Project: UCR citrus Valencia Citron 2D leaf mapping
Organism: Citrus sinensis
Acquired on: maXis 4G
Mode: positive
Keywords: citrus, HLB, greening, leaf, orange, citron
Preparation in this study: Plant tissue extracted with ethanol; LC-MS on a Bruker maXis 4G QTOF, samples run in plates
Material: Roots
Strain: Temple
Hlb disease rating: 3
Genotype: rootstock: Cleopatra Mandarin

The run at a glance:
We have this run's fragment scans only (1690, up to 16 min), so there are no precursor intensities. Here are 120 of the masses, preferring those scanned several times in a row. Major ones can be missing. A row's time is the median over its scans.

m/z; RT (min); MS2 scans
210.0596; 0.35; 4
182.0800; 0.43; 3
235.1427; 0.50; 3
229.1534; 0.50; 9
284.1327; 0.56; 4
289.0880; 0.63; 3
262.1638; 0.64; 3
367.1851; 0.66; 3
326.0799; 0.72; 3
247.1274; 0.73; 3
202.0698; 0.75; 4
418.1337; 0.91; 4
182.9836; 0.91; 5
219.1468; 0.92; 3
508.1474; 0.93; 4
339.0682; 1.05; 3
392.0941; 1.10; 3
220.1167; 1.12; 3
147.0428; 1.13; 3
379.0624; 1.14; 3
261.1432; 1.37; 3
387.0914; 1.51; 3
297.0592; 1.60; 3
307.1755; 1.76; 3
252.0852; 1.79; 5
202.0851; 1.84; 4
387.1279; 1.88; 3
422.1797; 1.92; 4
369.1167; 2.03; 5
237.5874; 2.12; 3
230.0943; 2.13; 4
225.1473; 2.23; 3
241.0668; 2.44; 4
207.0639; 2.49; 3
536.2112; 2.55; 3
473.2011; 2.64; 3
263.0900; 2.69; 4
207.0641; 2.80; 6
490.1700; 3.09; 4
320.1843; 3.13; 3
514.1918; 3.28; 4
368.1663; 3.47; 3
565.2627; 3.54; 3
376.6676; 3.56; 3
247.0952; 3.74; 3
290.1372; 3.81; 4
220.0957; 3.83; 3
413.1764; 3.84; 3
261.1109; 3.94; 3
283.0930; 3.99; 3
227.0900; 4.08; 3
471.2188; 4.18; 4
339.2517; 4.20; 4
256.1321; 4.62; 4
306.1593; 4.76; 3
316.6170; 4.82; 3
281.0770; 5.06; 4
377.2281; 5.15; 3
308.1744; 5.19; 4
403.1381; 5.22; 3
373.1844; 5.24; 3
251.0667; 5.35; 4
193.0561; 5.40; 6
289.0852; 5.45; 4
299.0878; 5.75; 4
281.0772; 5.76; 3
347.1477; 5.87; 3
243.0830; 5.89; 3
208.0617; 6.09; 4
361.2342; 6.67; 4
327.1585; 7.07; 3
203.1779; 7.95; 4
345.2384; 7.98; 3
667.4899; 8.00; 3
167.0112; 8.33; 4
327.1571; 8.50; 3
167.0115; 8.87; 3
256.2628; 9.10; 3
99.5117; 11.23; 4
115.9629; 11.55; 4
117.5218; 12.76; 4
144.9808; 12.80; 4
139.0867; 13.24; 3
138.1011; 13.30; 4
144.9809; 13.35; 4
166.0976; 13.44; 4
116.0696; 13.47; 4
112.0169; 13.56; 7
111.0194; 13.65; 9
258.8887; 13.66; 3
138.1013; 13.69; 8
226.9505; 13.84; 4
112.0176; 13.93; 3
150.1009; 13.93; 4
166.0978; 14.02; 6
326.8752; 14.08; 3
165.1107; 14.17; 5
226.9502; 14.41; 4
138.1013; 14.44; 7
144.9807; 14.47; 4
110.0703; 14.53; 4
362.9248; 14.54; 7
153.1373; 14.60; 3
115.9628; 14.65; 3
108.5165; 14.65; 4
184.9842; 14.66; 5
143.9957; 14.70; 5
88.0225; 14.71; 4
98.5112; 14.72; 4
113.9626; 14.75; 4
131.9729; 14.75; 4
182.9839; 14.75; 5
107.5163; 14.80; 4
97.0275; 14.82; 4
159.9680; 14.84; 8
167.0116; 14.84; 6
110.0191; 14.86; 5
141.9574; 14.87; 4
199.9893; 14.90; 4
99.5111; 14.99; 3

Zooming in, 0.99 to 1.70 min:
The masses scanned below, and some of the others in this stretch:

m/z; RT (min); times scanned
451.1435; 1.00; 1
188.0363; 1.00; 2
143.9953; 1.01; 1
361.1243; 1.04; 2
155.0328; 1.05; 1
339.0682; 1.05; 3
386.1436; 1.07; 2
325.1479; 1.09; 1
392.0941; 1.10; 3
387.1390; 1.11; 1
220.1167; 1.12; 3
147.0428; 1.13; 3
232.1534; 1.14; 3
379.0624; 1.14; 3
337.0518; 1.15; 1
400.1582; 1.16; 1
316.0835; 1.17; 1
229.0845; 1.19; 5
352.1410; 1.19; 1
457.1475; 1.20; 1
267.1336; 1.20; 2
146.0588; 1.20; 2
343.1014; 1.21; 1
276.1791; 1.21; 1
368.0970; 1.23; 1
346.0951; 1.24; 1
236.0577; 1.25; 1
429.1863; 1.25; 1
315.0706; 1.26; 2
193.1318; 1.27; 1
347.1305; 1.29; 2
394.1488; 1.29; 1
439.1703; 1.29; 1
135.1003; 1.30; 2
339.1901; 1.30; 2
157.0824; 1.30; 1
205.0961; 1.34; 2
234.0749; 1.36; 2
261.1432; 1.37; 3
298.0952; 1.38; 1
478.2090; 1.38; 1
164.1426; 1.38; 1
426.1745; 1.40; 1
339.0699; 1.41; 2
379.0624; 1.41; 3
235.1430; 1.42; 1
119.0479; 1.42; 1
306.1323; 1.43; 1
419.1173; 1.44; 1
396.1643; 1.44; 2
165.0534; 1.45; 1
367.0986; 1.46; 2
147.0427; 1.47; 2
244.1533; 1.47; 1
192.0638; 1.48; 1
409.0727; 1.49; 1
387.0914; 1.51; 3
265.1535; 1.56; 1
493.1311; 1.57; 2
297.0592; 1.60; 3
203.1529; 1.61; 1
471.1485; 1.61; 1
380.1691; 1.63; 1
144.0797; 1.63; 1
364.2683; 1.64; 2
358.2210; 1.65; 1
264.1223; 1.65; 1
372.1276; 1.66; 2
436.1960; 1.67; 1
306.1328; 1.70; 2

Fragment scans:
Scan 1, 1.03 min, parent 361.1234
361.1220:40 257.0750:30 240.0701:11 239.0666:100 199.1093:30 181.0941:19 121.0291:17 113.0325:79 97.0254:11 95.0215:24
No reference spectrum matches. No confident formula.

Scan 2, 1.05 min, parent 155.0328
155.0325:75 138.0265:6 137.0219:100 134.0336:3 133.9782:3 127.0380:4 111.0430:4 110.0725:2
C7H7O4+; most likely C7H6O4 as [M+H]+. No structure assigned. Confidence 0.99. Likely class: Benzene and substituted derivatives.
Peaks:
  111.0430 C6H7O2+ (CO2 lost)
  137.0219 C7H5O3+ (H2O lost)
  155.0325 C7H7O4+ precursor
Structure candidates for C7H6O4 [M+H]+, most likely first:
  2,5-dihydroxybenzoic acid, O=C(O)c1cc(O)ccc1O: 24%
  2,3-Dihydroxybenzoic acid, O=C(O)c1cccc(O)c1O: 6%
  2,4-Dihydroxybenzoic acid, O=C(O)c1ccc(O)cc1O: 6%
  other: 64%

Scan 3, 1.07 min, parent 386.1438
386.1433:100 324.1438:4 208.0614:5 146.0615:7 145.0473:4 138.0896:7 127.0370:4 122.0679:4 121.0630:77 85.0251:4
The ion is C17H24NO9+. This scan alone may not settle the call. Confidence 0.91.
Peaks:
  121.0630 C8H9O+
  138.0896 C8H12NO+
  324.1438 C16H22NO6+ (CH2O3 lost)
  386.1433 C17H24NO9+ precursor

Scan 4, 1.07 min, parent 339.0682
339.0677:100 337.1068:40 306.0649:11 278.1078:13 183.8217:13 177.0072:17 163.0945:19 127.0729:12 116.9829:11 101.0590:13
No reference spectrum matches. No confident formula.

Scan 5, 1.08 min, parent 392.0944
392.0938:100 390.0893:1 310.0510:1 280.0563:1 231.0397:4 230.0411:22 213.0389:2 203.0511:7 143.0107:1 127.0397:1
C16H19NNaO9+; most likely C16H19NO9 as [M+Na]+. No structure assigned. This scan alone may not settle the call. Confidence 0.85.
Peaks:
  203.0511 C6H12NaO6+ (C10H7NO3 lost)
  213.0389 C9H9O6+ (C7H10NNaO3 lost)
  230.0411 C10H9NNaO4+ (C6H10O5 lost)
  310.0510 C11H13NNaO8+ (C5H6O lost)
Structure candidates for C16H19NO9 [M+Na]+, most likely first:
  O=C(O)CC1(OC2OC(CO)C(O)C(O)C2O)C(=O)Nc2ccccc21: 13%
  other: 87%

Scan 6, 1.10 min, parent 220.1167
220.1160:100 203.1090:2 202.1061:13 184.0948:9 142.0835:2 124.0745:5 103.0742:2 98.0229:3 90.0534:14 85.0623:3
Likely pantothenic acid, CC(C)(CO)C(O)C(=O)NCCC(=O)O (C9H17NO5, [M+H]+). Confidence 0.89. Likely class: Organooxygen compounds.
Peaks:
  90.0534 C3H8NO2+ (C6H10O3 lost)
  98.0229 C4H4NO2+
  103.0742 C5H11O2+ (*C(O)C(C)(C)CO)
  124.0745 C7H10NO+
  184.0948 C9H14NO3+ (2 H2O lost)
  202.1061 C9H16NO4+ (H2O lost)
  220.1160 C9H18NO5+ precursor
Structure candidates for C9H17NO5 [M+H]+, most likely first:
  pantothenic acid, CC(C)(CO)C(O)C(=O)NCCC(=O)O: 89%
  other: 11%

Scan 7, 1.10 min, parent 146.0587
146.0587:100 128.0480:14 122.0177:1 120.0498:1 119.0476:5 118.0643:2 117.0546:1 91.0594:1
The ion is C9H8NO+. Confidence 1.00.
Peaks:
  118.0643 C8H8N+ (CO lost)
  119.0476 C8H7O+ (HCN lost)
  128.0480 C9H6N+ (H2O lost)
  146.0587 C9H8NO+ precursor

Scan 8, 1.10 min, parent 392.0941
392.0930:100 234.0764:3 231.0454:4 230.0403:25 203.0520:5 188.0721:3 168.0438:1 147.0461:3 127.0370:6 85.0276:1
C16H19NNaO9+; most likely C16H19NO9 as [M+Na]+. No structure assigned. This scan alone may not settle the call. Confidence 0.90.
Peaks:
  85.0276 C4H5O2+
  168.0438 C11H6NO+
  203.0520 C6H12NaO6+ (C10H7NO3 lost)
  230.0403 C10H9NNaO4+ (C6H10O5 lost)
  392.0930 C16H19NNaO9+ precursor
Structure candidates for C16H19NO9 [M+Na]+, most likely first:
  O=C(O)CC1(OC2OC(CO)C(O)C(O)C2O)C(=O)Nc2ccccc21: 13%
  other: 87%

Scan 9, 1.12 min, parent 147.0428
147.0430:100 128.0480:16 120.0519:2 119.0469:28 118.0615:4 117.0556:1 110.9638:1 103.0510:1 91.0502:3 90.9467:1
The ion is C9H7O2+. This scan alone may not settle the call.

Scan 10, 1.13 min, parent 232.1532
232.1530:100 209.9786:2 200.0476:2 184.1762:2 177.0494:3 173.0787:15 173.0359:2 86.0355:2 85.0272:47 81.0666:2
The ion is C11H22NO4+. This scan alone may not settle the call. Confidence 0.98.
Peaks:
  85.0272 C4H5O2+ (C7H17NO2 lost)
  173.0787 C8H13O4+ (C3H9N lost)
  232.1530 C11H22NO4+ precursor

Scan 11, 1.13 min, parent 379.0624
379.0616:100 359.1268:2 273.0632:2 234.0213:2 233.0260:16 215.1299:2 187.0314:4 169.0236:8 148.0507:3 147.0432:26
Tentative composition C15H16NaO10+. This scan alone may not settle the call. Confidence 0.82.
Peaks:
  147.0432 C9H7O2+
  148.0507 C9H8O2+•
  233.0260 C6H10NaO8+ (C9H6O2 lost)
  379.0616 C15H16NaO10+ precursor
Structure candidates for C15H16O10 [M+Na]+, most likely first:
  Coumaroyl + C6H9O8, O=C(C=Cc1ccc(O)cc1)OC(C(=O)O)C(O)C(O)C(O)C(=O)O: 15%
  other: 85%

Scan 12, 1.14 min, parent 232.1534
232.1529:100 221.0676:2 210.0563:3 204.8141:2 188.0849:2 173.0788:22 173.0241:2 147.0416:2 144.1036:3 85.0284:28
The ion is C11H22NO4+. Confidence 1.00.
Peaks:
  85.0284 C4H5O2+ (C7H17NO2 lost)
  173.0788 C8H13O4+ (C3H9N lost)
  232.1529 C11H22NO4+ precursor

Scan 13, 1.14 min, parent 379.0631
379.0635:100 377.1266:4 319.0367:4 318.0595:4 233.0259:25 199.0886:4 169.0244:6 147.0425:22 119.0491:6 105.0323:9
Tentative composition C15H16NaO10+. This scan alone may not settle the call. Confidence 0.79.
Peaks:
  105.0323 C7H5O+
  119.0491 C8H7O+
  147.0425 C9H7O2+
  169.0244 C9H6NaO2+
  233.0259 C6H10NaO8+ (C9H6O2 lost)
  379.0635 C15H16NaO10+ precursor
Structure candidates for C15H16O10 [M+Na]+, most likely first:
  Coumaroyl + C6H9O8, O=C(C=Cc1ccc(O)cc1)OC(C(=O)O)C(O)C(O)C(O)C(=O)O: 15%
  other: 85%

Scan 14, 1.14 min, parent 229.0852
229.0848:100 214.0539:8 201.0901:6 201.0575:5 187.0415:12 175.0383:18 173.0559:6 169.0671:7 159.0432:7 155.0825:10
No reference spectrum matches. No confident formula. Mass differences fit CO to 201.0901.

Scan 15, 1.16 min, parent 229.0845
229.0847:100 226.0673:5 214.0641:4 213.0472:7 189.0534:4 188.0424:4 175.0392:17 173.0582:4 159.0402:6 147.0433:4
Tentative composition C14H13O3+.

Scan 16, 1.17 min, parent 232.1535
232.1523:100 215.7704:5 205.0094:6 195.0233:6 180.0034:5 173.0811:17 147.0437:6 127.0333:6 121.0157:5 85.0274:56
The ion is C11H22NO4+. Confidence 0.98.
Peaks:
  85.0274 C4H5O2+ (C7H17NO2 lost)
  232.1523 C11H22NO4+ precursor

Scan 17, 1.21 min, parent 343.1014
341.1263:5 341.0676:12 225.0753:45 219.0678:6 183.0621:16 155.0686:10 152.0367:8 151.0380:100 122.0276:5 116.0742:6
Tentative composition C15H19O9+. This scan alone may not settle the call. Confidence 0.87.
Peaks:
  151.0380 C8H7O3+ (C7H12O6 lost)
  155.0686 C8H11O3+ (C7H8O6 lost)
  225.0753 C11H13O5+ (C4H6O4 lost)

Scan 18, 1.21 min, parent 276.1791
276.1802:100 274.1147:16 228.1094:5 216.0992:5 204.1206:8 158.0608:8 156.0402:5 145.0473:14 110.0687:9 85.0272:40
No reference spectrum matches. No confident formula. Fragments with one fitting formula: 85.0272 C4H5O2+.

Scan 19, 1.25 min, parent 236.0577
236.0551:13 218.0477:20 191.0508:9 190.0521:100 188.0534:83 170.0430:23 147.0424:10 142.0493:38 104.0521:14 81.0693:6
C8H14NO5S+; most likely C8H13NO5S as [M+H]+. No structure assigned. Confidence 0.93. Likely class: Carboxylic acids and derivatives.
Peaks:
  81.0693 C6H9+ (C2H5NO5S lost)
  104.0521 C4H10NS+ (C4H4O5 lost)
  142.0493 C6H8NO3+ (C2H6O2S lost)
  170.0430 C7H8NO4+
  188.0534 C7H10NO5+ (CH4S lost)
  190.0521 C7H12NO3S+ (CH2O2 lost)
  218.0477 C8H12NO4S+ (H2O lost)
  236.0551 C8H14NO5S+ precursor
Structure candidates for C8H13NO5S [M+H]+, most likely first:
  2-[(2-carboxyacetyl)amino]-4-methylsulfanylbutanoic acid, CSCCC(NC(=O)CC(=O)O)C(=O)O (in silico): 14%
  CSCC(NC(=O)C(C)C(=O)O)C(=O)O: 3%
  other: 83%

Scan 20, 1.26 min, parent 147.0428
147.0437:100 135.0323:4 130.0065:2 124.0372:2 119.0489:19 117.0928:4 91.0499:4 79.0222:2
The ion is C9H7O2+. Confidence 0.97.
Peaks:
  119.0489 C8H7O+ (CO lost)
  147.0437 C9H7O2+ precursor

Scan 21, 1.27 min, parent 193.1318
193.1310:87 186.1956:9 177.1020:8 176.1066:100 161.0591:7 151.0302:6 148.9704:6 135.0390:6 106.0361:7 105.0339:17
C11H17N2O+; most likely C11H16N2O as [M+H]+. No structure assigned. Confidence 0.90.
Peaks:
  176.1066 C11H14NO+ (NH3 lost)
  177.1020 C10H13N2O+ (CH4 lost)
  193.1310 C11H17N2O+ precursor
Structure candidates for C11H16N2O [M+H]+, most likely first:
  Aminobutyl benzamide, NCCCCNC(=O)c1ccccc1: 38%
  other: 62%

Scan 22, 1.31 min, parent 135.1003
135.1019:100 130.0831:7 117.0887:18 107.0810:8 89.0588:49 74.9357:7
C6H15O3+; most likely C6H14O3 as [M+H]+. No structure assigned. Confidence 0.93.
Peaks:
  89.0588 C4H9O2+ (C2H6O lost)
  135.1019 C6H15O3+ precursor
Structure candidates for C6H14O3 [M+H]+, most likely first:
  2-(2-Ethoxyethoxy)ethanol, CCOCCOCCO: 35%
  other: 65%

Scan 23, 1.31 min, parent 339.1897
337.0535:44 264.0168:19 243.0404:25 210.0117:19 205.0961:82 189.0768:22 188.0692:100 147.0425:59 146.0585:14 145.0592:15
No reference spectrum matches. Ranked ion formulas (unconfirmed): C17H27N2O5+, score 0.09. Fragments with one fitting formula: 145.0592 C5H9N2O3+.

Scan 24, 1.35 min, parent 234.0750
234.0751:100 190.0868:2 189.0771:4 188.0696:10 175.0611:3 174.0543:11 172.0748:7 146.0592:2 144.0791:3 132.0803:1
C12H12NO4+; most likely C12H11NO4 as [M+H]+. No structure assigned. Confidence 0.96.
Peaks:
  132.0803 C9H10N+ (C3H2O4 lost)
  144.0791 C10H10N+ (C2H2O4 lost)
  146.0592 C9H8NO+ (C3H4O3 lost)
  172.0748 C11H10NO+ (CH2O3 lost)
  174.0543 C10H8NO2+ (C2H4O2 lost)
  175.0611 C10H9NO2+•
  188.0696 C11H10NO2+ (CH2O2 lost)
  189.0771 C11H11NO2+•
  234.0751 C12H12NO4+ precursor

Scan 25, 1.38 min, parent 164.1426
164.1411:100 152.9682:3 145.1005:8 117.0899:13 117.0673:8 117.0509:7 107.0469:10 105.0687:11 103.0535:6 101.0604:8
Tentative composition C11H18N+.

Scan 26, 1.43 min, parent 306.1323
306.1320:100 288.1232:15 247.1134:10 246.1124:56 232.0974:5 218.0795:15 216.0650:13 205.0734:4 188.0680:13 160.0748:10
The ion is C16H20NO5+.

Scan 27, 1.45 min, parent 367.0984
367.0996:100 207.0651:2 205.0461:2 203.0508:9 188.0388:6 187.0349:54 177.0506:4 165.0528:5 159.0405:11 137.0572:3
C15H20NaO9+; most likely C15H20O9 as [M+Na]+. No structure assigned. Confidence 0.94.
Peaks:
  137.0572 C6H10NaO2+
  159.0405 C8H8NaO2+
  165.0528 C9H9O3+
  177.0506 C8H10NaO3+ (C7H10O6 lost)
  187.0349 C9H8NaO3+ (C6H12O6 lost)
  203.0508 C6H12NaO6+ (C9H8O3 lost)
  205.0461 C9H10NaO4+ (C6H10O5 lost)
  367.0996 C15H20NaO9+ precursor

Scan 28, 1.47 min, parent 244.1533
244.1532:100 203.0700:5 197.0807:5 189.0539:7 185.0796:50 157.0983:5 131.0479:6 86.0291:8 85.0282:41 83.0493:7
The ion is C12H22NO4+. Confidence 0.99.
Peaks:
  83.0493 C5H7O+ (C7H15NO3 lost)
  85.0282 C4H5O2+ (C8H17NO2 lost)
  131.0479 C9H7O+
  185.0796 C9H13O4+ (C3H9N lost)
  244.1532 C12H22NO4+ precursor

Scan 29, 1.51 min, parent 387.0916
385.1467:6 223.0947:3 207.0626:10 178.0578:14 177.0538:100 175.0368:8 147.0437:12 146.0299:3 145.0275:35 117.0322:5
C16H19O11+; most likely C16H18O11 as [M+H]+. No structure assigned. Confidence 0.93.
Peaks:
  117.0322 C8H5O+
  145.0275 C9H5O2+
  147.0437 C9H7O2+
  175.0368 C10H7O3+
  177.0538 C10H9O3+
  207.0626 C11H11O4+ (C5H8O7 lost)

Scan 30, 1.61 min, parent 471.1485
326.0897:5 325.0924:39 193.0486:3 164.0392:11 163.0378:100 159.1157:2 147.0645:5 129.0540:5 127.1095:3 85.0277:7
C21H27O12+; most likely C21H26O12 as [M+H]+. No structure assigned. This scan alone may not settle the call. Confidence 0.73.
Peaks:
  85.0277 C4H5O2+
  129.0540 C6H9O3+
  147.0645 C6H11O4+
  163.0378 C9H7O3+
Structure candidates for C21H26O12 [M+H]+, most likely first:
  CC1OC(OCC2OC(Oc3ccc4ccc(=O)oc4c3)C(O)C(O)C2O)C(O)C(O)C1O: 15%
  CC1OC(OC2C(Oc3ccc4ccc(=O)oc4c3)OC(CO)C(O)C2O)C(O)C(O)C1O: 4%
  other: 81%

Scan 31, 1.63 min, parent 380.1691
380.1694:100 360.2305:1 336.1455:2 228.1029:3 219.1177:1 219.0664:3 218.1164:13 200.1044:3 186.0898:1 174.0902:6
Tentative composition C19H26NO7+. This scan alone may not settle the call. Confidence 0.81.
Peaks:
  174.0902 C11H12NO+
  186.0898 C12H12NO+ (C7H14O6 lost)
  218.1164 C13H16NO2+ (C6H10O5 lost)
  380.1694 C19H26NO7+ precursor

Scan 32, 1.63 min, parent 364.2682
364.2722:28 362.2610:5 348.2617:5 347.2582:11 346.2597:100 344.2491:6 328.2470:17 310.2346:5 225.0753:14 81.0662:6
The ion is C18H38NO6+. This scan alone may not settle the call.

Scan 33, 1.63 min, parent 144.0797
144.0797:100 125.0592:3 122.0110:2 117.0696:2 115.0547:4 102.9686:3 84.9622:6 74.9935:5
Tentative composition C10H10N+.

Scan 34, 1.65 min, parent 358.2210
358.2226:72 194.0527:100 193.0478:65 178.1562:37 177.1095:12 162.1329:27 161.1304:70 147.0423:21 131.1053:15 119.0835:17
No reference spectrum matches. No confident formula. Fragments with one fitting formula: 161.1304 C12H17+.

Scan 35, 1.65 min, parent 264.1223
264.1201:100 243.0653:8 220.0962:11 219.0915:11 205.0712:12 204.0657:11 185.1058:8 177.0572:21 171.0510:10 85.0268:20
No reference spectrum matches. No confident formula.

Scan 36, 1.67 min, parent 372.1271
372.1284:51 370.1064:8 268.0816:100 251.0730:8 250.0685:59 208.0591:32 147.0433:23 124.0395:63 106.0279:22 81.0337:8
C16H22NO9+; most likely C16H21NO9 as [M+H]+. No structure assigned. Confidence 0.94.
Peaks:
  81.0337 C5H5O+
  106.0279 C6H4NO+
  124.0395 C6H6NO2+
  147.0433 C9H7O2+
  208.0591 C10H10NO4+ (C6H12O5 lost)
  250.0685 C12H12NO5+ (C4H10O4 lost)
  372.1284 C16H22NO9+ precursor
Structure candidates for C16H21NO9 [M+H]+, most likely first:
  CC(C)(OC1OC(COC(=O)c2cccnc2)C(O)C(O)C1O)C(=O)O (in silico): 13%
  other: 87%

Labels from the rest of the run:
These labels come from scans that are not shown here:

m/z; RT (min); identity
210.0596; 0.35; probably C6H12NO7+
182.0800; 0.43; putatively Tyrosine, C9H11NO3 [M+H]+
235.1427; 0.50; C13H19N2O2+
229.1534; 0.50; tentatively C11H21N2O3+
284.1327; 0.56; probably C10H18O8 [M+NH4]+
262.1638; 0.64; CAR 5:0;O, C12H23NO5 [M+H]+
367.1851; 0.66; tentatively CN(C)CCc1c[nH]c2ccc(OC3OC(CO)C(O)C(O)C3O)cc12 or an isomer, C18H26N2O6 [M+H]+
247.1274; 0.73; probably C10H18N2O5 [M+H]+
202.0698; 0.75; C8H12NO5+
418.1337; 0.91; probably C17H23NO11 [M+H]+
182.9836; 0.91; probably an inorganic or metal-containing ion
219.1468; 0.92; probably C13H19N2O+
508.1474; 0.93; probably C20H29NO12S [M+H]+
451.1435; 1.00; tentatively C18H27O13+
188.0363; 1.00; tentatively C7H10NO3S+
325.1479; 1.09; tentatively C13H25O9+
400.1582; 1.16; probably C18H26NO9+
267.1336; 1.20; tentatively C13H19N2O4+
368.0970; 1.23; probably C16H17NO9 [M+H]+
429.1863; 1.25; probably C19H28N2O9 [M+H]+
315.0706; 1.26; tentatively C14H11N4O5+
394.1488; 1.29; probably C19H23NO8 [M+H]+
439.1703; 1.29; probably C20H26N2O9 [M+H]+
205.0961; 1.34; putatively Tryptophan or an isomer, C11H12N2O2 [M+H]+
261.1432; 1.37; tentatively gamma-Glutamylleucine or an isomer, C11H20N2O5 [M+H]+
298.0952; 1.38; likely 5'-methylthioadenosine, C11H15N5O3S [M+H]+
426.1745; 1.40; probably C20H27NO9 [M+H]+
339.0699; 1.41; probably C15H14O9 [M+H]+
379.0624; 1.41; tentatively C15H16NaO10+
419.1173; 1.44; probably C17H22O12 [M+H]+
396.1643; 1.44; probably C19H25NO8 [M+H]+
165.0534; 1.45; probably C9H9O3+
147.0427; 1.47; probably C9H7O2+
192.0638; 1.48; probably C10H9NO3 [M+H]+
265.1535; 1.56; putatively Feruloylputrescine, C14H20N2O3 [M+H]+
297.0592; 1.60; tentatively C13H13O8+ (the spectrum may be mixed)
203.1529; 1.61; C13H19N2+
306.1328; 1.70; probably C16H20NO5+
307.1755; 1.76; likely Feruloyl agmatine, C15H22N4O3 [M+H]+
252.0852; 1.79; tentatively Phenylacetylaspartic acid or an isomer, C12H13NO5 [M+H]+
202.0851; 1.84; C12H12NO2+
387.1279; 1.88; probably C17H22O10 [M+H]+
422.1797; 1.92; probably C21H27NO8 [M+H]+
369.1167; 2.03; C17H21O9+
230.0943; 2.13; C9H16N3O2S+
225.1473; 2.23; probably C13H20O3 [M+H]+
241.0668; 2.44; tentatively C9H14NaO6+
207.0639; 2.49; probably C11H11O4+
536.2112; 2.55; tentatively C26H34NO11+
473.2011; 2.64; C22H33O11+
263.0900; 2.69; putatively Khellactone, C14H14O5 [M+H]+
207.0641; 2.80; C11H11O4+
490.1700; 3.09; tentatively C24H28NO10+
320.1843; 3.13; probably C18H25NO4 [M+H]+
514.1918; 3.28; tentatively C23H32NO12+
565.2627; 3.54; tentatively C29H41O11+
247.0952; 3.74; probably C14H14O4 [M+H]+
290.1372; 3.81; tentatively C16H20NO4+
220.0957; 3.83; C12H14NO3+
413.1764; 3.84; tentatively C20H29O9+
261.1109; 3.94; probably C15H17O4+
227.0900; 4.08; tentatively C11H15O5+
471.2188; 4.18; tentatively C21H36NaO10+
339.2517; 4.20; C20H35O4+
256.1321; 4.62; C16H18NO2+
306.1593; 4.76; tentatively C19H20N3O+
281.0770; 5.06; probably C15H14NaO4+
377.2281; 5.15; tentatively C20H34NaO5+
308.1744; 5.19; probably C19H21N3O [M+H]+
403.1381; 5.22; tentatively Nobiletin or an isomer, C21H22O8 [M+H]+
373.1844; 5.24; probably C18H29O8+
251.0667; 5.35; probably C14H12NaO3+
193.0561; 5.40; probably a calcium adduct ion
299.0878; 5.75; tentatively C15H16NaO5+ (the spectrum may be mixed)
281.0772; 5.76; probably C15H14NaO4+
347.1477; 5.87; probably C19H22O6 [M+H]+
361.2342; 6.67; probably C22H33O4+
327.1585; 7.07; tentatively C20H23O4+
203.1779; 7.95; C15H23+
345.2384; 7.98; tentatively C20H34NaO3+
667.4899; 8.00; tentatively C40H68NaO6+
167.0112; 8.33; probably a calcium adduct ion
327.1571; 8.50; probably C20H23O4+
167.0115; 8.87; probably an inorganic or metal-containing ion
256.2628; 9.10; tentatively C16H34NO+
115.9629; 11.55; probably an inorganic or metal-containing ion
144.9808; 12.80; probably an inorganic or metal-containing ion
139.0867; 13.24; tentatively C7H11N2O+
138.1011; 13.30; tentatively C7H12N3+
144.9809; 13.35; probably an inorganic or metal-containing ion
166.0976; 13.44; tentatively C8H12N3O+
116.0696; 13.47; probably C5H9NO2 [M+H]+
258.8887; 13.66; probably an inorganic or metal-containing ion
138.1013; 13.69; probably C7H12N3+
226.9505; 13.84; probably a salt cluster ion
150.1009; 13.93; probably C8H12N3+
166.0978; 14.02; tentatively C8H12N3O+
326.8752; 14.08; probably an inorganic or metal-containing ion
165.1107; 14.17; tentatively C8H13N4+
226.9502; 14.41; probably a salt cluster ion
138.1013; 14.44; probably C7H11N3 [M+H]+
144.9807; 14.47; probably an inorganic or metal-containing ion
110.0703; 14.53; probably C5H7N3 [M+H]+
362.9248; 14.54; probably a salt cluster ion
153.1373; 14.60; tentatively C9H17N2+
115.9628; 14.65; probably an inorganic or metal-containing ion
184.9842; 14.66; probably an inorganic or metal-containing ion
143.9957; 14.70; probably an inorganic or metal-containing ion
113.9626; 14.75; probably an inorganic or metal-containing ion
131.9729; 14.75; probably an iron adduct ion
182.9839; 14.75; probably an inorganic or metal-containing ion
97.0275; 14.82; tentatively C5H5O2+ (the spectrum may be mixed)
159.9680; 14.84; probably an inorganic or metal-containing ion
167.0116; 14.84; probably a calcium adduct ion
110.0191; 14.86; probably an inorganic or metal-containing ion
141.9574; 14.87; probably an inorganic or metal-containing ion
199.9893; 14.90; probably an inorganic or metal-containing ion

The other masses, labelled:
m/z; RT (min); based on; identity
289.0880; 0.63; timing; probably [M+Na]+ of the molecule that gives 284.1327 (C10H18O8)
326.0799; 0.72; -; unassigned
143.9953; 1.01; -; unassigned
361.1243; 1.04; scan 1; unassigned
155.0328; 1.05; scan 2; probably C7H6O4 [M+H]+
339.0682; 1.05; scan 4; unassigned
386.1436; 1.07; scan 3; probably C17H24NO9+
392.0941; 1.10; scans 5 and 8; probably C16H19NO9 [M+Na]+
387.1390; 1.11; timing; probably [M+NH4]+ of the molecule that gives 392.0941 (C16H19NO9)
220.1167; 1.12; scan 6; likely pantothenic acid, C9H17NO5 [M+H]+
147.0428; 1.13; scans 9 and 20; probably C9H7O2+
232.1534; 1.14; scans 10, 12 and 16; probably C11H22NO4+
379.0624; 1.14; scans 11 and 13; tentatively C15H16NaO10+
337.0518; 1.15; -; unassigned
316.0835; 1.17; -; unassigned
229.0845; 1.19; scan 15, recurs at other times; tentatively C14H13O3+ (perhaps background, or a peak's tail)
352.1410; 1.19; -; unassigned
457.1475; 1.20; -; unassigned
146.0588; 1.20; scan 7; C9H8NO+
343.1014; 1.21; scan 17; tentatively C15H19O9+
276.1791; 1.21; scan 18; unassigned
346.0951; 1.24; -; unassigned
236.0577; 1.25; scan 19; probably C8H13NO5S [M+H]+
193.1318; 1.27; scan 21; probably C11H16N2O [M+H]+
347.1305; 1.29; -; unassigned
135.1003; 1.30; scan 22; probably C6H14O3 [M+H]+
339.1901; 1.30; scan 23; unassigned
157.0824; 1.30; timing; probably [M+Na]+ of the molecule that gives 135.1003 (C6H14O3)
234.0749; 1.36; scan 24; probably C12H11NO4 [M+H]+
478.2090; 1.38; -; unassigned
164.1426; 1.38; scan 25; tentatively C11H18N+
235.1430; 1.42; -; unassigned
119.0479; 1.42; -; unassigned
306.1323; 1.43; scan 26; probably C16H20NO5+
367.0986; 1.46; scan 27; probably C15H20O9 [M+Na]+
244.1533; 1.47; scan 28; C12H22NO4+
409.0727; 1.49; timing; probably [M+Na]+ of the molecule that gives 387.0914 (C16H18O11)
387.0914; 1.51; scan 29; probably C16H18O11 [M+H]+
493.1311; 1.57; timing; probably [M+Na]+ of the molecule that gives 471.1485 (C21H26O12)
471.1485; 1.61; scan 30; probably C21H26O12 [M+H]+
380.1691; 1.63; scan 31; tentatively C19H26NO7+
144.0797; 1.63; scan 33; tentatively C10H10N+
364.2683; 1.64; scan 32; probably C18H38NO6+
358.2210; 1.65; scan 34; unassigned
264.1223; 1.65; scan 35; unassigned
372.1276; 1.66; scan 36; probably C16H21NO9 [M+H]+
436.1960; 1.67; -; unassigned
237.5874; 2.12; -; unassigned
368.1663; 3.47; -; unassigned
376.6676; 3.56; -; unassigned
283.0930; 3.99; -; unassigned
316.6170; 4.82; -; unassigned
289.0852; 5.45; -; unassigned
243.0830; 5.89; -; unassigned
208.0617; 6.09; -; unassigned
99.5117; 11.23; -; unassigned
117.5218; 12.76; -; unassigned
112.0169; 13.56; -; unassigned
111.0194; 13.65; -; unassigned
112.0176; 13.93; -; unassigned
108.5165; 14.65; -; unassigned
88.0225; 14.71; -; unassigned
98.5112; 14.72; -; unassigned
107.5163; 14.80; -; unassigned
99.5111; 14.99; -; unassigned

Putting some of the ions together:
- At 0.56 min, 2 masses probably come from one molecule, C10H18O8: 284.1327 [M+NH4]+ and 289.0880 [M+Na]+.
- At 1.10 min, 2 masses probably come from one molecule, C16H19NO9: 392.0941 [M+Na]+ and 387.1390 [M+NH4]+.
- At 1.30 min, 2 masses probably come from one molecule, C6H14O3: 135.1003 [M+H]+ and 157.0824 [M+Na]+.
- At 1.51 min, 2 masses probably come from one molecule, C16H18O11: 387.0914 [M+H]+ and 409.0727 [M+Na]+.
- At 1.61 min, 2 masses probably come from one molecule, C21H26O12: 471.1485 [M+H]+ and 493.1311 [M+Na]+.